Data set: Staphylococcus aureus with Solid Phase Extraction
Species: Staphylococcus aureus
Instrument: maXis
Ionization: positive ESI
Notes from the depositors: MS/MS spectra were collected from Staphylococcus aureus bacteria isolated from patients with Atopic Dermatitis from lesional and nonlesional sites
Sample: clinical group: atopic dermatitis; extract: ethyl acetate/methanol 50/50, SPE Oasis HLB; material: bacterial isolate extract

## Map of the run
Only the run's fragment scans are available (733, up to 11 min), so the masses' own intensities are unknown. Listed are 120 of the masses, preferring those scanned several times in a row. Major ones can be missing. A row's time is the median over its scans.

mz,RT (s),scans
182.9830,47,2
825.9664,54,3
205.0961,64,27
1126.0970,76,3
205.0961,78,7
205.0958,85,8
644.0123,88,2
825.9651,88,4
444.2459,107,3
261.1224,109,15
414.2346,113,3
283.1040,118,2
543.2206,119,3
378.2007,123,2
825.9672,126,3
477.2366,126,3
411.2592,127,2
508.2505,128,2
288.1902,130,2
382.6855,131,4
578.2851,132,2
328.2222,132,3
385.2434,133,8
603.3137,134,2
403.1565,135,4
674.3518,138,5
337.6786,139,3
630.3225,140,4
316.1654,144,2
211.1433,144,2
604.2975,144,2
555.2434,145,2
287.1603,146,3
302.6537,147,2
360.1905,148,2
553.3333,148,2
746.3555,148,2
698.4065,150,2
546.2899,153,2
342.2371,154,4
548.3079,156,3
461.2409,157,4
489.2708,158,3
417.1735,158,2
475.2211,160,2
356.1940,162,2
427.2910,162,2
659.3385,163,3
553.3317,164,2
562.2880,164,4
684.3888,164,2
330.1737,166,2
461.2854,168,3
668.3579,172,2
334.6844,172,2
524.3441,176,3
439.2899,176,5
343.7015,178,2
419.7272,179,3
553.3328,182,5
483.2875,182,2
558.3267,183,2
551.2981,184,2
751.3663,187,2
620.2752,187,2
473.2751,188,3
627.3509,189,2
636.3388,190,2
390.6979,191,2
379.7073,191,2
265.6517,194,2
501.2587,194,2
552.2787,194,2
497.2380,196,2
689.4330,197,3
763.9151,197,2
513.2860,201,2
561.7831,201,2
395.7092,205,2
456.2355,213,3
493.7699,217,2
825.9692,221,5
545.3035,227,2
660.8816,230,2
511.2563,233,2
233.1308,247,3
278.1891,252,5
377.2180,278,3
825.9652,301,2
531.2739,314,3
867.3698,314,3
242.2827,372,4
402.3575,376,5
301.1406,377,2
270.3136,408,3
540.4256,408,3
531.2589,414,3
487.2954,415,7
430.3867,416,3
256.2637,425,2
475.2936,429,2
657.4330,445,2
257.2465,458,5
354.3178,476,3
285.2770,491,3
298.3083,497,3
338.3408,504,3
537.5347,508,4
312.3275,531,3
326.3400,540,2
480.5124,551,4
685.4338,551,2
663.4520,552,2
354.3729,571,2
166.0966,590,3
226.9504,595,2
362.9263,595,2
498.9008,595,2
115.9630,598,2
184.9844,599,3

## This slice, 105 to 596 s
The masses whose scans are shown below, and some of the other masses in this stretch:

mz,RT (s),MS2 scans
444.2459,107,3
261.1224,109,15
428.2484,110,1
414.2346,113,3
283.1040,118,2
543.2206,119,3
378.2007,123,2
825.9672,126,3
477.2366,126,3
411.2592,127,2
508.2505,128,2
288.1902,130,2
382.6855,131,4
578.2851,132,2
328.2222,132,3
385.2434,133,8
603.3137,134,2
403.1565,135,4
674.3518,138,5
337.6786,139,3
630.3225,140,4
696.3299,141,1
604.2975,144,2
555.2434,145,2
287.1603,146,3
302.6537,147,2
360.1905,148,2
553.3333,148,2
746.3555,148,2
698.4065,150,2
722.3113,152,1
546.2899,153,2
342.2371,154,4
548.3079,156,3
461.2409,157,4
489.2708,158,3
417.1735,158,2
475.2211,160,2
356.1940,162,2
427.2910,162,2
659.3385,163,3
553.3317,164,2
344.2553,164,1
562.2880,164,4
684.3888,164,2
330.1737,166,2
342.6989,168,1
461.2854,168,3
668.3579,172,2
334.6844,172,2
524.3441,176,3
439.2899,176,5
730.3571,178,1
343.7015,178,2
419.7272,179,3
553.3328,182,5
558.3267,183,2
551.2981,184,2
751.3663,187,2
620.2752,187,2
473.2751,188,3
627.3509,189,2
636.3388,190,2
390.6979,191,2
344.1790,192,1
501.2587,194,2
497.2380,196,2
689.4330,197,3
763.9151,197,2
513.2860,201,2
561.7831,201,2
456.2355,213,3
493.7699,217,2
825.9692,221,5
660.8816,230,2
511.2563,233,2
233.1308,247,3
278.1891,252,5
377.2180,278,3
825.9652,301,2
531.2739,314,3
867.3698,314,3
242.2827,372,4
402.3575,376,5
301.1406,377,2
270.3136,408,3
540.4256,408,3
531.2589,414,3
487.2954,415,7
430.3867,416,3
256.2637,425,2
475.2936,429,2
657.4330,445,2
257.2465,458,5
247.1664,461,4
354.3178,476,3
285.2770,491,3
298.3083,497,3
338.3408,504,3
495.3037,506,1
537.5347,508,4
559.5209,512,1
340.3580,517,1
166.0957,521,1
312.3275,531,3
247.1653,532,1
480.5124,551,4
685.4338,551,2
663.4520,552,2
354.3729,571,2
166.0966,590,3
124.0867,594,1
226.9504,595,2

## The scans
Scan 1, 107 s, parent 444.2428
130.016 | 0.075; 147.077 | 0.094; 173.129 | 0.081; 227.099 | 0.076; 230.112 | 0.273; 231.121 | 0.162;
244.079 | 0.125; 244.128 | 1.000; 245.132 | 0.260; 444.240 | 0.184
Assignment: C19H34N5O7+; most likely C19H33N5O7 as [M+H]+. No structure assigned.
Annotated peaks: 444.240 precursor; 244.128 C10H18N3O4+; 230.112 C9H16N3O4+; 227.099 C5H15N4O6+; 173.129 C8H17N2O2+; 147.077 C5H11N2O3+
Ranked candidates for C19H33N5O7 [M+H]+: CCC(C)C(NC(=O)C(N)CO)C(=O)N1CCCC1C(=O)NC(CCC(N)=O)C(=O)O (in silico) 0.09; CC(C)CC(NC(=O)C(N)CO)C(=O)N1CCCC1C(=O)NC(CCC(N)=O)C(=O)O (in silico) 0.06; something else 0.85

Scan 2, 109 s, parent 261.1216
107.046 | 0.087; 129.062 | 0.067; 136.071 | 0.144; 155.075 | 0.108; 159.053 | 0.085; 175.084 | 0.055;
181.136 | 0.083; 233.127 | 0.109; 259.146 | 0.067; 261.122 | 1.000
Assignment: Tentative composition C14H17N2O3+.

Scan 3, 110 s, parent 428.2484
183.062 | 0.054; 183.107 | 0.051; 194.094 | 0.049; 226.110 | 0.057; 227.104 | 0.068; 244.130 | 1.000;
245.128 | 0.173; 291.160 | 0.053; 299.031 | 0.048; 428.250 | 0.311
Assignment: C19H34N5O6+; most likely C19H33N5O6 as [M+H]+. No structure assigned. Class: Polypeptides.
Annotated peaks: 428.250 precursor; 244.130 C10H18N3O4+; 194.094 C14H12N+; 183.107 C4H15N4O4+; 183.062 C4H11N2O6+
Ranked candidates for C19H33N5O6 [M+H]+: CCC(C)C(NC(=O)C(C)N)C(=O)N1CCCC1C(=O)NC(CCC(N)=O)C(=O)O (in silico) 0.14; CC(C)CC(NC(=O)C(C)N)C(=O)N1CCCC1C(=O)NC(CCC(N)=O)C(=O)O (in silico) 0.09; something else 0.77

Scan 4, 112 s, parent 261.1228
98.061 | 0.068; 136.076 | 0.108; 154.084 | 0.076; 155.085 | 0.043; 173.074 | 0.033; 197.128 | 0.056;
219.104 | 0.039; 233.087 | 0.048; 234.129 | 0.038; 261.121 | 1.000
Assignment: [M+H]+ of C14H16N2O3; a weak lead is cyclo(tyrosyl-prolyl), O=C1NC(Cc2ccc(O)cc2)C(=O)N2CCCC12 or something close to it.

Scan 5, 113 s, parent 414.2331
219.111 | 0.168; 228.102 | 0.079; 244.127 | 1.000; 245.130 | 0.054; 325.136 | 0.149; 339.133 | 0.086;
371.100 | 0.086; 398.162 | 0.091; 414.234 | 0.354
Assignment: C18H32N5O6+; most likely C18H31N5O6 as [M+H]+. No structure assigned. Class: Polypeptides. This scan alone may not settle the call.
Annotated peaks: 414.234 precursor; 325.136 C15H21N2O6+ loss of C3H11N3; 244.127 C10H18N3O4+
Ranked candidates for C18H31N5O6 [M+H]+: CCC(C)C(NC(=O)CN)C(=O)N1CCCC1C(=O)NC(CCC(N)=O)C(=O)O (in silico) 0.14; CC(C)CC(NC(=O)CN)C(=O)N1CCCC1C(=O)NC(CCC(N)=O)C(=O)O (in silico) 0.05; something else 0.81

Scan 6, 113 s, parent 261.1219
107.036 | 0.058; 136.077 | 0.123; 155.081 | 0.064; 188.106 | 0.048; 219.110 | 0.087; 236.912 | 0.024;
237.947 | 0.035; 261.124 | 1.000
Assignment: C14H17N2O3+; most likely C14H16N2O3 as [M+H]+. No structure assigned.
Annotated peaks: 261.124 precursor; 219.110 C12H15N2O2+ loss of C2H2O; 188.106 C12H14NO+ loss of C2H3NO2; 155.081 C7H11N2O2+; 136.077 C8H10NO+
Ranked candidates for C14H16N2O3 [M+H]+: cyclo(tyrosyl-prolyl), O=C1NC(Cc2ccc(O)cc2)C(=O)N2CCCC12 0.37; something else 0.63

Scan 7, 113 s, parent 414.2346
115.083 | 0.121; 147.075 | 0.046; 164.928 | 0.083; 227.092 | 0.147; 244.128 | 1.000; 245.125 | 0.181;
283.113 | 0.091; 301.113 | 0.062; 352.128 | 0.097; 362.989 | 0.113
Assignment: C18H32N5O6+; most likely C18H31N5O6 as [M+H]+. No structure assigned. Class: Polypeptides. This scan alone may not settle the call.
Annotated peaks: 301.113 C11H17N4O6+; 283.113 C14H19O6+; 245.125 C9H17N4O4+; 244.128 C10H18N3O4+; 147.075 C5H11N2O3+
Ranked candidates for C18H31N5O6 [M+H]+: CCC(C)C(NC(=O)CN)C(=O)N1CCCC1C(=O)NC(CCC(N)=O)C(=O)O (in silico) 0.14; CC(C)CC(NC(=O)CN)C(=O)N1CCCC1C(=O)NC(CCC(N)=O)C(=O)O (in silico) 0.05; something else 0.81

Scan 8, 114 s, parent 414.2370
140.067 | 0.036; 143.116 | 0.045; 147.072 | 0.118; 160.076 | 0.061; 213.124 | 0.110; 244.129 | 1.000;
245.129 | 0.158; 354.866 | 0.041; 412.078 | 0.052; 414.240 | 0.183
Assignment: C18H32N5O6+; most likely C18H31N5O6 as [M+H]+. No structure assigned. Class: Polypeptides.
Annotated peaks: 244.129 C10H18N3O4+; 213.124 C10H17N2O3+; 160.076 C10H10NO+
Ranked candidates for C18H31N5O6 [M+H]+: CCC(C)C(NC(=O)CN)C(=O)N1CCCC1C(=O)NC(CCC(N)=O)C(=O)O (in silico) 0.15; CC(C)CC(NC(=O)CN)C(=O)N1CCCC1C(=O)NC(CCC(N)=O)C(=O)O (in silico) 0.06; something else 0.79

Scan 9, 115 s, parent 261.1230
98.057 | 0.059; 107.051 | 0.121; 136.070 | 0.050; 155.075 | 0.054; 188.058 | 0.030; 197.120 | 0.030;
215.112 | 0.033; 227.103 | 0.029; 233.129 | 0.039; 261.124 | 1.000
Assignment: The ion is C14H17N2O3+.

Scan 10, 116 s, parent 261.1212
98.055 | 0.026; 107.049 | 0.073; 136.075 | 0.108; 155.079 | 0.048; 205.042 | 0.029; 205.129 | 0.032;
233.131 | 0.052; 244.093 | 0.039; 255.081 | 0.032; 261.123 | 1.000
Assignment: [M+H]+ of C14H16N2O3; a weak lead is cyclo(tyrosyl-prolyl), O=C1NC(Cc2ccc(O)cc2)C(=O)N2CCCC12 or something close to it.

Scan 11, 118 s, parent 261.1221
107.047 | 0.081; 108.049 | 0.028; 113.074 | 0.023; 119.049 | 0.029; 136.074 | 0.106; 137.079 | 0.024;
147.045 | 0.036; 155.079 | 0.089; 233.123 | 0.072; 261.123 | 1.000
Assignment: The ion is C14H17N2O3+. This scan alone may not settle the call.

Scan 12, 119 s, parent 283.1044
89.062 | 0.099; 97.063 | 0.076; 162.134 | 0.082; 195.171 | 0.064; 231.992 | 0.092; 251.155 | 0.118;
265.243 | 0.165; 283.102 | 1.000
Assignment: The ion is C14H16N2NaO3+. This ion alone may not settle the call.

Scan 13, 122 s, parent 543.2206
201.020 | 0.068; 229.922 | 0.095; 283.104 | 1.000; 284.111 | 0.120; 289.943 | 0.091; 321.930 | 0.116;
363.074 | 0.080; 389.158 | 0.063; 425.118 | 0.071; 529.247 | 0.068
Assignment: The ion is C28H32N4NaO6+. This scan alone may not settle the call.
Annotated peaks: 425.118 C22H18N4NaO4+; 363.074 C18H11N4O5+

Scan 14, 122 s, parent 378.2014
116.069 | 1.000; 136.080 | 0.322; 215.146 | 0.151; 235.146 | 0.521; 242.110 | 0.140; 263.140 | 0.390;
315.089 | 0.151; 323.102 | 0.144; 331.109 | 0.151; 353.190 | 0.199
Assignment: [M+H]+ of C19H27N3O5; probably Tyr-Val-Pro, CC(C)C(NC(=O)C(N)Cc1ccc(O)cc1)C(=O)N1CCCC1C(=O)O or a near isomer. Class: Carboxylic acids and derivatives.
Annotated peaks: 263.140 C14H19N2O3+; 242.110 C10H16N3O4+; 235.146 C18H19+; 116.069 C5H10NO2+

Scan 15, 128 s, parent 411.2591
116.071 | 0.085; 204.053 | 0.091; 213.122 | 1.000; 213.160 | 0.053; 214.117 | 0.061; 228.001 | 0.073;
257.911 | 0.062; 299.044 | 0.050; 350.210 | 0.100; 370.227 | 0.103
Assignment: [M+H]+ of C20H34N4O5; probably CC(C)C(N)C(=O)NC(C(=O)N1CCCC1C(=O)N1CCCC1C(=O)O)C(C)C or a near isomer. Class: Polypeptides. This scan alone may not settle the call.
Annotated peaks: 350.210 C18H28N3O4+ loss of C2H7NO; 214.117 C9H16N3O3+; 213.160 C11H21N2O2+; 213.122 C10H17N2O3+; 116.071 C5H10NO2+

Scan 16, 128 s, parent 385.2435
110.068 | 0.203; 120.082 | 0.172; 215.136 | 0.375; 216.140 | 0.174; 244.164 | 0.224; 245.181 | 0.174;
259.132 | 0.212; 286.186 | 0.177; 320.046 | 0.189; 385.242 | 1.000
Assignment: C18H33N4O5+; most likely C18H32N4O5 as [M+H]+. No structure assigned. Class: Polypeptides. This scan alone may not settle the call.
Annotated peaks: 385.242 precursor; 259.132 C16H19O3+; 244.164 C11H22N3O3+; 215.136 C10H19N2O3+; 120.082 C8H10N+
Ranked candidates for C18H32N4O5 [M+H]+: CCC(C)C(N)C(=O)NCC(=O)N1CCCC1C(=O)NC(C(=O)O)C(C)C (in silico) 0.06; CC(C)CC(N)C(=O)NCC(=O)N1CCCC1C(=O)NC(C(=O)O)C(C)C (in silico) 0.06; something else 0.88

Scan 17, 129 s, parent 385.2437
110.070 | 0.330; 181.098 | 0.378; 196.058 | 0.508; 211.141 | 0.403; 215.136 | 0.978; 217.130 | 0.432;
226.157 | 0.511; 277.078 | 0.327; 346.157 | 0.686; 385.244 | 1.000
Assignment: C18H33N4O5+; most likely C18H32N4O5 as [M+H]+. No structure assigned. Class: Polypeptides. This scan alone may not settle the call.
Annotated peaks: 385.244 precursor; 226.157 C16H20N+; 215.136 C10H19N2O3+; 181.098 C9H13N2O2+; 110.070 C5H8N3+
Ranked candidates for C18H32N4O5 [M+H]+: CCC(C)C(N)C(=O)NCC(=O)N1CCCC1C(=O)NC(C(=O)O)C(C)C (in silico) 0.06; CC(C)CC(N)C(=O)NCC(=O)N1CCCC1C(=O)NC(C(=O)O)C(C)C (in silico) 0.06; something else 0.88

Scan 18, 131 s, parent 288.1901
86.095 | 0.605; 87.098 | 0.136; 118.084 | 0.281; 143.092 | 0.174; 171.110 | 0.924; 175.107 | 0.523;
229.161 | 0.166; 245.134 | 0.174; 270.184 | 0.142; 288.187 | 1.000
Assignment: By mass alone: 118.084 C5H12NO2+, 86.095 C5H12N+. No confident formula. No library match.

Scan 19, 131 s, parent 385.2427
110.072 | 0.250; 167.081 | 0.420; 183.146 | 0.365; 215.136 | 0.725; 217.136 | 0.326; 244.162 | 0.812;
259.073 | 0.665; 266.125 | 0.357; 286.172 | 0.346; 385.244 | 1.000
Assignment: C18H33N4O5+; most likely C18H32N4O5 as [M+H]+. No structure assigned. Class: Polypeptides. This scan alone may not settle the call.
Annotated peaks: 385.244 precursor; 286.172 C13H24N3O4+ loss of C5H9NO; 244.162 C11H22N3O3+; 215.136 C10H19N2O3+; 183.146 C10H19N2O+; 167.081 C8H11N2O2+; 110.072 C5H8N3+
Ranked candidates for C18H32N4O5 [M+H]+: CCC(C)C(N)C(=O)NCC(=O)N1CCCC1C(=O)NC(C(=O)O)C(C)C (in silico) 0.06; CC(C)CC(N)C(=O)NCC(=O)N1CCCC1C(=O)NC(C(=O)O)C(C)C (in silico) 0.06; something else 0.88

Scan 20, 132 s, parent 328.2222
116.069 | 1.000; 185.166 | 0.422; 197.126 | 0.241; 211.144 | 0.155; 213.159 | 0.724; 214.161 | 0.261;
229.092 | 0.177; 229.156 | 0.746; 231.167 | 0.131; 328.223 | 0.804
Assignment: C16H30N3O4+; most likely C16H29N3O4 as [M+H]+. No structure assigned.
Annotated peaks: 328.223 precursor; 231.167 C11H23N2O3+ loss of C5H7NO; 213.159 C11H21N2O2+; 211.144 C11H19N2O2+; 197.126 C10H17N2O2+; 185.166 C10H21N2O+; 116.069 C5H10NO2+
Ranked candidates for C16H29N3O4 [M+H]+: Val-Ile-Pro, CCC(C)C(NC(=O)C(N)C(C)C)C(=O)N1CCCC1C(=O)O 0.17; Val-Leu-Pro, CC(C)CC(NC(=O)C(N)C(C)C)C(=O)N1CCCC1C(=O)O 0.17; Ile-Val-Pro, CCC(C)C(N)C(=O)NC(C(=O)N1CCCC1C(=O)O)C(C)C 0.16; Leu-Val-Pro, CC(C)CC(N)C(=O)NC(C(=O)N1CCCC1C(=O)O)C(C)C 0.14; something else 0.36

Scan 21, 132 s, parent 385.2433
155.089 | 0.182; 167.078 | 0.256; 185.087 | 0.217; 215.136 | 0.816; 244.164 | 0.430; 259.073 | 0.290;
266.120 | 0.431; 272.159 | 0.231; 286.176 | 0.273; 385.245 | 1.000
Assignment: C18H33N4O5+; most likely C18H32N4O5 as [M+H]+. No structure assigned. Class: Polypeptides. This scan alone may not settle the call.
Annotated peaks: 385.245 precursor; 286.176 C13H24N3O4+ loss of C5H9NO; 272.159 C12H22N3O4+; 244.164 C11H22N3O3+; 215.136 C10H19N2O3+
Ranked candidates for C18H32N4O5 [M+H]+: CCC(C)C(N)C(=O)NCC(=O)N1CCCC1C(=O)NC(C(=O)O)C(C)C (in silico) 0.06; CC(C)CC(N)C(=O)NCC(=O)N1CCCC1C(=O)NC(C(=O)O)C(C)C (in silico) 0.06; something else 0.88

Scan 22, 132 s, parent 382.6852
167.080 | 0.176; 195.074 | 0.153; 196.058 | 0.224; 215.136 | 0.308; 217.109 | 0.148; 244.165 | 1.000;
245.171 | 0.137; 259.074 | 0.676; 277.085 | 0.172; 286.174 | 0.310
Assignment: No confident formula. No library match.

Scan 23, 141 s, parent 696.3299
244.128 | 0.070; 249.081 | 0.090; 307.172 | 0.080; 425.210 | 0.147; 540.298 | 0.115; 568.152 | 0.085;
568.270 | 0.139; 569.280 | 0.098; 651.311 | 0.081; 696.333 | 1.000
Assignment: C32H47N7NaO9+; most likely C32H47N7O9 as [M+Na]+. No structure assigned. This ion alone may not settle the call.
Annotated peaks: 696.333 precursor; 651.311 C31H44N6NaO8+ loss of CH3NO

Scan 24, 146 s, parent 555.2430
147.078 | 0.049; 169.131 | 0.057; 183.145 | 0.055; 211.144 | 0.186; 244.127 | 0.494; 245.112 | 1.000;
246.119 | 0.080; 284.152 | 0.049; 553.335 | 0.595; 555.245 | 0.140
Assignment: C28H35N4O8+; most likely C28H34N4O8 as [M+H]+. No structure assigned. Class: Polypeptides.
Annotated peaks: 555.245 precursor; 245.112 C10H17N2O5+; 244.127 C10H18N3O4+; 211.144 C11H19N2O2+
Ranked candidates for C28H34N4O8 [M+H]+: NC(Cc1ccccc1)C(=O)NC(Cc1ccc(O)cc1)C(=O)N1CCCC1C(=O)NC(CCC(=O)O)C(=O)O (in silico) 0.21; something else 0.79

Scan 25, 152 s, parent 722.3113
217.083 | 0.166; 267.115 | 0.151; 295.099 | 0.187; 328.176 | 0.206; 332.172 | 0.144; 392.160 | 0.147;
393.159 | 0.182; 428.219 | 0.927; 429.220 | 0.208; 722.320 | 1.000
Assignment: Formula candidates: C37H49NNaO12+, score 0.12. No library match.

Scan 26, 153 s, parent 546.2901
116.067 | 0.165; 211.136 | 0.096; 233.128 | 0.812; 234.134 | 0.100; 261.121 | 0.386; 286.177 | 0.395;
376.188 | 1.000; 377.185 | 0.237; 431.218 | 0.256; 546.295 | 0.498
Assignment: C27H40N5O7+; most likely C27H39N5O7 as [M+H]+. No structure assigned. This scan alone may not settle the call.
Annotated peaks: 546.295 precursor; 431.218 C23H31N2O6+; 377.185 C18H25N4O5+; 233.128 C13H17N2O2+

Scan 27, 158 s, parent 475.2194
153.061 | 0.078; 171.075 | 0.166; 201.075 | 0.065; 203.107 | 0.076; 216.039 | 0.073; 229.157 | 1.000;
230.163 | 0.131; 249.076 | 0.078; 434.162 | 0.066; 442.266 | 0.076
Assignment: C20H35N4O7S+; most likely C20H34N4O7S as [M+H]+. No structure assigned. This scan alone may not settle the call.
Annotated peaks: 230.163 C14H20N3+; 229.157 C16H21O+; 216.039 C10H6N3O3+; 171.075 C7H11N2O3+
Ranked candidates for C20H34N4O7S [M+H]+: CCC(C)C(NC(=O)C1CCCN1C(=O)C(CCSC)NC(=O)C(N)CC(=O)O)C(=O)O (in silico) 0.08; CSCCC(NC(=O)C(N)CC(=O)O)C(=O)N1CCCC1C(=O)NC(CC(C)C)C(=O)O (in silico) 0.03; something else 0.89

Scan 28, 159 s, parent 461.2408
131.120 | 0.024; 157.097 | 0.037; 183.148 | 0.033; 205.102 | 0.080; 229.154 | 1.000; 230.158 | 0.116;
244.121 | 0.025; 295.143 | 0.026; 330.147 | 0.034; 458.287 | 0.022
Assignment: C20H37N4O6S+; most likely C20H36N4O6S as [M+H]+. No structure assigned. Class: Carboxylic acids and derivatives.
Annotated peaks: 229.154 C11H21N2O3+
Ranked candidates for C20H36N4O6S [M+H]+: CCC(C)C(NC(=O)C1CCCN1C(=O)C(CCSC)NC(=O)C(N)C(C)O)C(=O)O (in silico) 0.13; CSCCC(NC(=O)C(N)C(C)O)C(=O)N1CCCC1C(=O)NC(CC(C)C)C(=O)O (in silico) 0.06; something else 0.81

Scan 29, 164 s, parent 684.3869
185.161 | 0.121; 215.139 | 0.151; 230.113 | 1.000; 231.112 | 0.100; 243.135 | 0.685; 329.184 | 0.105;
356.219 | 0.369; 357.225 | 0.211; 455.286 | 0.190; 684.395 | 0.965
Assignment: C31H54N7O10+; most likely C31H53N7O10 as [M+H]+. No structure assigned. Class: Carboxylic acids and derivatives.
Annotated peaks: 684.395 precursor; 231.112 C13H15N2O2+; 215.139 C10H19N2O3+

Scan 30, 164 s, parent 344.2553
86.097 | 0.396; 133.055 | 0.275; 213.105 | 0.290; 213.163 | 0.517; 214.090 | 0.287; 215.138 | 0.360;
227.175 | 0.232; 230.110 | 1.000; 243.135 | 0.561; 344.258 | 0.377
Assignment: By mass alone: 86.097 C5H12N+. Formula candidates: C17H34N3O4+, score 0.34. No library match.

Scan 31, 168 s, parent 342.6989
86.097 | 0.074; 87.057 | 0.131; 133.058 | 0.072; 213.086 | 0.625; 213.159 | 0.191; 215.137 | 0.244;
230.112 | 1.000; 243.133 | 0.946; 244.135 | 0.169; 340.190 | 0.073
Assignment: By mass alone: 87.057 C3H7N2O+, 86.097 C5H12N+. No confident formula. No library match.

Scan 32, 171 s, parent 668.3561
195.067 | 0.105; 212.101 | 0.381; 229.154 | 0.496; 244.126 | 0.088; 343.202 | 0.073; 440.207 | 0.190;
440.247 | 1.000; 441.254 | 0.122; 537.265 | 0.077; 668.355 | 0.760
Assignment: C30H50N7O10+; most likely C30H49N7O10 as [M+H]+. No structure assigned. Class: Peptidomimetics. This scan alone may not settle the call.
Annotated peaks: 668.355 precursor; 440.207 C14H30N7O9+; 229.154 C11H21N2O3+; 212.101 C9H14N3O3+

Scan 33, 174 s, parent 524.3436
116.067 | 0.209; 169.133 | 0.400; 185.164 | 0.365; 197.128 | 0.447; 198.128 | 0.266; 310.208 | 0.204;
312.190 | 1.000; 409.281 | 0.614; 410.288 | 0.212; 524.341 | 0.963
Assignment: Tentative composition C26H46N5O6+.
Annotated peaks: 524.341 precursor; 409.281 C21H37N4O4+; 198.128 C14H16N+; 197.128 C10H17N2O2+; 185.164 C10H21N2O+; 169.133 C9H17N2O+
Ranked candidates for C26H45N5O6 [M+H]+: CC(C)CC(NC(=O)C(N)C(C)C)C(=O)N1CCCC1C(=O)NC(C(=O)N1CCCC1C(=O)O)C(C)C 0.13; CCC(C)C(N)C(=O)NC(C(=O)N1CCCC1C(=O)NC(C(=O)N1CCCC1C(=O)O)C(C)C)C(C)C (in silico) 0.05; something else 0.82

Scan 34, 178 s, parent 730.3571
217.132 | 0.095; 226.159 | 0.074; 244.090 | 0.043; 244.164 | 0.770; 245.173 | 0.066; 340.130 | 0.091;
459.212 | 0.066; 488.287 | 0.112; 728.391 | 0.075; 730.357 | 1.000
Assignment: C35H52N7O8S+; most likely C35H51N7O8S as [M+H]+. No structure assigned.
Annotated peaks: 730.357 precursor; 244.164 C11H22N3O3+; 217.132 C13H17N2O+
Ranked candidates for C35H51N7O8S [M+H]+: CSCCC(NC(=O)C1CCC(=O)N1)C(=O)N1CCCC1C(=O)NC(Cc1ccccc1)C(=O)N1CCCC1C(=O)NC(CCCCN)C(=O)O (in silico) 0.23; something else 0.77

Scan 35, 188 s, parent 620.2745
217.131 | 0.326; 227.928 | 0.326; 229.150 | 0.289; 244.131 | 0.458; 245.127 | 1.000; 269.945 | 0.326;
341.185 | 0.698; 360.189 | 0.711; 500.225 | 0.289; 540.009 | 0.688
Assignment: Tentative composition C29H42N5O8S+. This spectrum alone may not be enough to confirm it.
Annotated peaks: 245.127 C14H17N2O2+
Ranked candidates for C29H41N5O8S [M+H]+: CSCCC(NC(=O)C(N)CCC(=O)O)C(=O)N1CCCC1C(=O)NC(Cc1ccccc1)C(=O)N1CCCC1C(=O)O (in silico) 0.12; something else 0.88

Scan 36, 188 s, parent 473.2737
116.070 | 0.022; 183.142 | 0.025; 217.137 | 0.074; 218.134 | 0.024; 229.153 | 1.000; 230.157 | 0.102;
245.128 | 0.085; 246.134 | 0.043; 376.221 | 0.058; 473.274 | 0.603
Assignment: C25H37N4O5+; most likely C25H36N4O5 as [M+H]+. No structure assigned. Class: Polypeptides.
Annotated peaks: 473.274 precursor; 376.221 C20H30N3O4+ loss of C5H7NO; 246.134 C11H20NO5+; 245.128 C14H17N2O2+; 229.153 C11H21N2O3+
Ranked candidates for C25H36N4O5 [M+H]+: CCC(C)C(NC(=O)C1CCCN1C(=O)C(Cc1ccccc1)NC(=O)C1CCCN1)C(=O)O (in silico) 0.19; CC(C)CC(NC(=O)C1CCCN1C(=O)C(Cc1ccccc1)NC(=O)C1CCCN1)C(=O)O (in silico) 0.03; something else 0.78

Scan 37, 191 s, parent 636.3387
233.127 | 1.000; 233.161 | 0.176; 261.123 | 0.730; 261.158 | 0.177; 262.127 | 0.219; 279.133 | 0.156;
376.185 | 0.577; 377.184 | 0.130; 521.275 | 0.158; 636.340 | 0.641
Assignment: C34H46N5O7+; most likely C34H45N5O7 as [M+H]+. No structure assigned.
Annotated peaks: 636.340 precursor; 521.275 C29H37N4O5+; 279.133 C14H19N2O4+; 261.158 C15H21N2O2+; 261.123 C14H17N2O3+; 233.161 C9H21N4O3+; 233.127 C13H17N2O2+
Ranked candidates for C34H45N5O7 [M+H]+: CCC(C)C(NC(=O)C(N)Cc1ccccc1)C(=O)N1CCCC1C(=O)NC(Cc1ccc(O)cc1)C(=O)N1CCCC1C(=O)O (in silico) 0.07; CC(C)CC(NC(=O)C(N)Cc1ccccc1)C(=O)N1CCCC1C(=O)NC(Cc1ccc(O)cc1)C(=O)N1CCCC1C(=O)O (in silico) 0.05; something else 0.88

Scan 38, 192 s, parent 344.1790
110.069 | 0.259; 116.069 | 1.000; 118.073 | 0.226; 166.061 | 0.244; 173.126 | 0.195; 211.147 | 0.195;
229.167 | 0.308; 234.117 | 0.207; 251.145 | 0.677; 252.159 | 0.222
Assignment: By mass alone: 116.069 C5H10NO2+. No confident formula. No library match.

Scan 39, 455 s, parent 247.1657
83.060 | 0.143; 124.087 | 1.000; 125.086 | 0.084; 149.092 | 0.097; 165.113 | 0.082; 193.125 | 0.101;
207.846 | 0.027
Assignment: The ion is C12H19N6+.
Annotated peaks: 165.113 C8H13N4+ loss of C4H6N2; 124.087 C6H10N3+; 83.060 C4H7N2+

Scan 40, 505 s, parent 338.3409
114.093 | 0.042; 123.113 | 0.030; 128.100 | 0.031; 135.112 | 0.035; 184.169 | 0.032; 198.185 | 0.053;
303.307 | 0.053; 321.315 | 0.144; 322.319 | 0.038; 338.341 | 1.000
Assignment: Tentatively the lipid FA 22:1 amide (C22H43NO, [M+H]+).
Annotated peaks: 338.341 precursor; 321.315 C22H41O+ loss of NH3; 198.185 C12H24NO+; 184.169 C11H22NO+; 114.093 C6H12NO+

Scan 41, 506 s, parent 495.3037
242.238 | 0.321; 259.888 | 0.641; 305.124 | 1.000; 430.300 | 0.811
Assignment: C29H45NaO3P+; most likely C29H45O3P as [M+Na]+. No structure assigned. Class: Benzene and substituted derivatives. This ion alone may not settle the call.
Annotated peaks: 305.124 C15H23NaO3P+

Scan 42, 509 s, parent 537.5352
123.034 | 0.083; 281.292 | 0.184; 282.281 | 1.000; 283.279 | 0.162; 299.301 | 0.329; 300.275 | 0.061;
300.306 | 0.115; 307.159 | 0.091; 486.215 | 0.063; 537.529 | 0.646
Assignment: [M+H]+ of C34H68N2O2; a weak lead is N-[2-(hexadecanoylamino)ethyl]hexadecanamide, CCCCCCCCCCCCCCCC(=O)NCCNC(=O)CCCCCCCCCCCCCCC or something close to it. Class: Fatty Acyls. This scan alone may not settle the call.
Annotated peaks: 537.529 precursor; 299.301 C18H39N2O+; 282.281 C18H36NO+; 281.292 C18H37N2+

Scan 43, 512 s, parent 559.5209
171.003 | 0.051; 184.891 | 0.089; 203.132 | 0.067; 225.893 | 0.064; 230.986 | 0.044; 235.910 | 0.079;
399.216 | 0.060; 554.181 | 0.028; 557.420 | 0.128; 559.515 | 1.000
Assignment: Elutes with scan 42, and together they fit one molecule, C34H68N2O2, as [M+H]+ there and [M+Na]+ here. That would make the ion C34H68N2NaO2+.

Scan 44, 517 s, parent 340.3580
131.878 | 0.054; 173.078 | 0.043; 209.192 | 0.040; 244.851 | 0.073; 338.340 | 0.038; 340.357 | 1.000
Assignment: The ion is C22H46NO+. This scan alone may not settle the call.

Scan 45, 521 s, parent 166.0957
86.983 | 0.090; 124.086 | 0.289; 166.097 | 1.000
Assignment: C8H12N3O+; most likely C8H11N3O as [M+H]+. No structure assigned. Class: Organonitrogen compounds. This scan alone may not settle the call.
Annotated peaks: 166.097 precursor; 124.086 C6H10N3+ loss of C2H2O

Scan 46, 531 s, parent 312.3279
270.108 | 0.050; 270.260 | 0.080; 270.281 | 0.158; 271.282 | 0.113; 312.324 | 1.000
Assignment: Tentative composition C20H42NO+. This scan alone may not settle the call.

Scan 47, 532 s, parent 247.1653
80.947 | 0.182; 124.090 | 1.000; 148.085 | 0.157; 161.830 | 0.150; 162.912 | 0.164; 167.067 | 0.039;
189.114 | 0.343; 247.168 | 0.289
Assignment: Tentative composition C12H19N6+. This scan alone may not settle the call. Much of the strong signal is not assigned to this ion.

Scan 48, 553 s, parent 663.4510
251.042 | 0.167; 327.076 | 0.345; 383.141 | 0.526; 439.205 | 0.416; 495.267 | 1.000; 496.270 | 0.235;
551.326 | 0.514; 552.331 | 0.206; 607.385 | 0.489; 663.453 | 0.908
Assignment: C42H64O4P+; most likely C42H63O4P as [M+H]+. No structure assigned. Class: Organic phosphoric acids and derivatives.
Annotated peaks: 663.453 precursor; 607.385 C38H56O4P+ loss of C4H8; 551.326 C34H48O4P+; 495.267 C30H40O4P+; 439.205 C26H32O4P+; 383.141 C22H24O4P+
Ranked candidates for C42H63O4P [M+H]+: Tris(2,4-di-tert-butylphenyl)phosphate, CC(C)(C)c1ccc(OP(=O)(Oc2ccc(C(C)(C)C)cc2C(C)(C)C)Oc2ccc(C(C)(C)C)cc2C(C)(C)C)c(C(C)(C)C)c1 0.22; something else 0.78

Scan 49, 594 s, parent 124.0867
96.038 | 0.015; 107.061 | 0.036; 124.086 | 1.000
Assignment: The ion is C6H10N3+. May be an in-source fragment.
Annotated peaks: 124.086 precursor; 107.061 C6H7N2+ loss of NH3

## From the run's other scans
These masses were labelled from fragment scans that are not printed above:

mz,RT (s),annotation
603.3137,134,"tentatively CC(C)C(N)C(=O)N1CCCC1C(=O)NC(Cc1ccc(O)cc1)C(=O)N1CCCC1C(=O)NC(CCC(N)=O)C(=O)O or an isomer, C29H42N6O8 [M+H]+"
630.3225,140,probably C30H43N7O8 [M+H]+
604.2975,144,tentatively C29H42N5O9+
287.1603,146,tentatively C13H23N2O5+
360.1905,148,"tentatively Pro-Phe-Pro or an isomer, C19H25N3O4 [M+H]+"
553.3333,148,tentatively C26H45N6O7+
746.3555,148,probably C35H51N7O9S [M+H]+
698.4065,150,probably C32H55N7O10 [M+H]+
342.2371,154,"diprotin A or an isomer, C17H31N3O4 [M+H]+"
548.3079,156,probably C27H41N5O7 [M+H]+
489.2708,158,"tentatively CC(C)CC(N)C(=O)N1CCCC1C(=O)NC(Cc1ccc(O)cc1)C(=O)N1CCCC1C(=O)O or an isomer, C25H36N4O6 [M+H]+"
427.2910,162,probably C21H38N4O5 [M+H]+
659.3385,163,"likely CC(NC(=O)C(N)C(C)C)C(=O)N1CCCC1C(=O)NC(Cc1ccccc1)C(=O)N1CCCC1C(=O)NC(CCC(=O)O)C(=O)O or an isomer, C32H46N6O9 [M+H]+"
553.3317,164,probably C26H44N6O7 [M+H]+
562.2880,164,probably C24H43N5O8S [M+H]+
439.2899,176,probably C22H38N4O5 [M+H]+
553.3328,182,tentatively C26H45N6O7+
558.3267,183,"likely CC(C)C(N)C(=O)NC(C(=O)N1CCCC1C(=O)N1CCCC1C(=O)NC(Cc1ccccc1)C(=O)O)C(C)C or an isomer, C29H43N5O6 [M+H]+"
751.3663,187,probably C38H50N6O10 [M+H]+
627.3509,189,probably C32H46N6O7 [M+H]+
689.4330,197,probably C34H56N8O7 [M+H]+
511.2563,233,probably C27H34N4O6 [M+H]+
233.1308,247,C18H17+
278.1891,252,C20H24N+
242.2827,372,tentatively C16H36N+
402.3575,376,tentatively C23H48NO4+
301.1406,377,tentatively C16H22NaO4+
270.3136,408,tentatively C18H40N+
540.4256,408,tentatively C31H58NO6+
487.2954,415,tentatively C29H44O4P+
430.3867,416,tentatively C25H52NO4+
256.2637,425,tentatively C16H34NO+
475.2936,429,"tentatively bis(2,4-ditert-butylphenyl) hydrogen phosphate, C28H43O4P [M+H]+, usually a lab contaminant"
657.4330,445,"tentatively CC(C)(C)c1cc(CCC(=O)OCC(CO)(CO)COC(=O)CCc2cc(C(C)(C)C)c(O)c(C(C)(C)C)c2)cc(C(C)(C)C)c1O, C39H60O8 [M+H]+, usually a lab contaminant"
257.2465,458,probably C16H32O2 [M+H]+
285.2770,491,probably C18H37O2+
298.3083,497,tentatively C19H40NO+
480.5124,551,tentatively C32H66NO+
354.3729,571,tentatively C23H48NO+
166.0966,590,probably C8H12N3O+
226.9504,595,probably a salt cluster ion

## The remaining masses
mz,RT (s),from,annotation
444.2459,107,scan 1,probably C19H33N5O7 [M+H]+
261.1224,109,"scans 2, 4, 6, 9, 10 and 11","tentatively cyclo(tyrosyl-prolyl) or an isomer, C14H16N2O3 [M+H]+"
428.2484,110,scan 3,probably C19H33N5O6 [M+H]+
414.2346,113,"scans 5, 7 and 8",probably C18H31N5O6 [M+H]+
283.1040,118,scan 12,probably C14H16N2NaO3+
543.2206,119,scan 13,probably C28H32N4NaO6+
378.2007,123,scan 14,"likely Tyr-Val-Pro or an isomer, C19H27N3O5 [M+H]+"
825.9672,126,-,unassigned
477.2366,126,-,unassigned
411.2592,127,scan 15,"likely CC(C)C(N)C(=O)NC(C(=O)N1CCCC1C(=O)N1CCCC1C(=O)O)C(C)C or an isomer, C20H34N4O5 [M+H]+"
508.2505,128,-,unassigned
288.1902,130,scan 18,unassigned
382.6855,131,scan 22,unassigned
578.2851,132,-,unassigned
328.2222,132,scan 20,probably C16H29N3O4 [M+H]+
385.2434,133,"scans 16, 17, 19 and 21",probably C18H32N4O5 [M+H]+
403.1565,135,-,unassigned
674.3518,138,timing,probably [M+H]+ of the molecule that gives 696.3299 (C32H47N7O9)
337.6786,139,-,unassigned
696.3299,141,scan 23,probably C32H47N7O9 [M+Na]+
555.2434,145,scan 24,probably C28H34N4O8 [M+H]+
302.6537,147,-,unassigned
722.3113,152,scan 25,unassigned
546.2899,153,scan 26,probably C27H39N5O7 [M+H]+
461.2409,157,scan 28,probably C20H36N4O6S [M+H]+
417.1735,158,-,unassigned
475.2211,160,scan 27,probably C20H34N4O7S [M+H]+
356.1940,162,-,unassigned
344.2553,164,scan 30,unassigned
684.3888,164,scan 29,probably C31H53N7O10 [M+H]+
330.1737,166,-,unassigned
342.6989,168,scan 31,unassigned
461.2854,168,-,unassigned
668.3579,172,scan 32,probably C30H49N7O10 [M+H]+
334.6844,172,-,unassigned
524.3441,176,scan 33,tentatively C26H46N5O6+
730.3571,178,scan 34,probably C35H51N7O8S [M+H]+
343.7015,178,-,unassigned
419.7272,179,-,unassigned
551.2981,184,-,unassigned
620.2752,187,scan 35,tentatively C29H42N5O8S+
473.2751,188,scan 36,probably C25H36N4O5 [M+H]+
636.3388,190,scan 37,probably C34H45N5O7 [M+H]+
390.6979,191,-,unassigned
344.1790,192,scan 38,unassigned
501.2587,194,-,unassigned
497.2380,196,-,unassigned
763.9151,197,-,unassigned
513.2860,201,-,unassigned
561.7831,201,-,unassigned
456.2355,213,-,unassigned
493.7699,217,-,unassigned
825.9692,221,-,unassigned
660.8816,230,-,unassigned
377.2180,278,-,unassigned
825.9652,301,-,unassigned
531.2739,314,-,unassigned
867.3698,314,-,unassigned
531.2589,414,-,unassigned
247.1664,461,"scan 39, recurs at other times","C12H19N6+ (perhaps background, or a peak's tail)"
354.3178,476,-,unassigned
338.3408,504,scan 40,"tentatively FA 22:1 amide, C22H43NO [M+H]+, usually a lab contaminant"
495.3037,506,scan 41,probably C29H45O3P [M+Na]+
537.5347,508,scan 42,"tentatively N-[2-(hexadecanoylamino)ethyl]hexadecanamide or an isomer, C34H68N2O2 [M+H]+, usually a lab contaminant"
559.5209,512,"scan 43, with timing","probably [M+Na]+ of the molecule that gives 537.5347 (tentatively N-[2-(hexadecanoylamino)ethyl]hexadecanamide or an isomer), usually a lab contaminant"
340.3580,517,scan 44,probably C22H46NO+
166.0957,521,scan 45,probably C8H11N3O [M+H]+
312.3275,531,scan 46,tentatively C20H42NO+
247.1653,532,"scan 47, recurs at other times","tentatively C12H19N6+ (the spectrum may be mixed) (perhaps background, or a peak's tail)"
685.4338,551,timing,probably [M+Na]+ of the molecule that gives 663.4520 (C42H63O4P)
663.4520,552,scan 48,probably C42H63O4P [M+H]+
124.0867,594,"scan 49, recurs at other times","probably C6H10N3+ (perhaps background, or a peak's tail)"

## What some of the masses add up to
- At 141 s, 2 masses probably come from one molecule, C32H47N7O9: 696.3299 [M+Na]+ and 674.3518 [M+H]+.
- At 508 s, 2 masses probably come from one molecule, tentatively N-[2-(hexadecanoylamino)ethyl]hexadecanamide or an isomer (C34H68N2O2), usually a lab contaminant: 537.5347 [M+H]+ and 559.5209 [M+Na]+.
- At 552 s, 2 masses probably come from one molecule, C42H63O4P: 663.4520 [M+H]+ and 685.4338 [M+Na]+.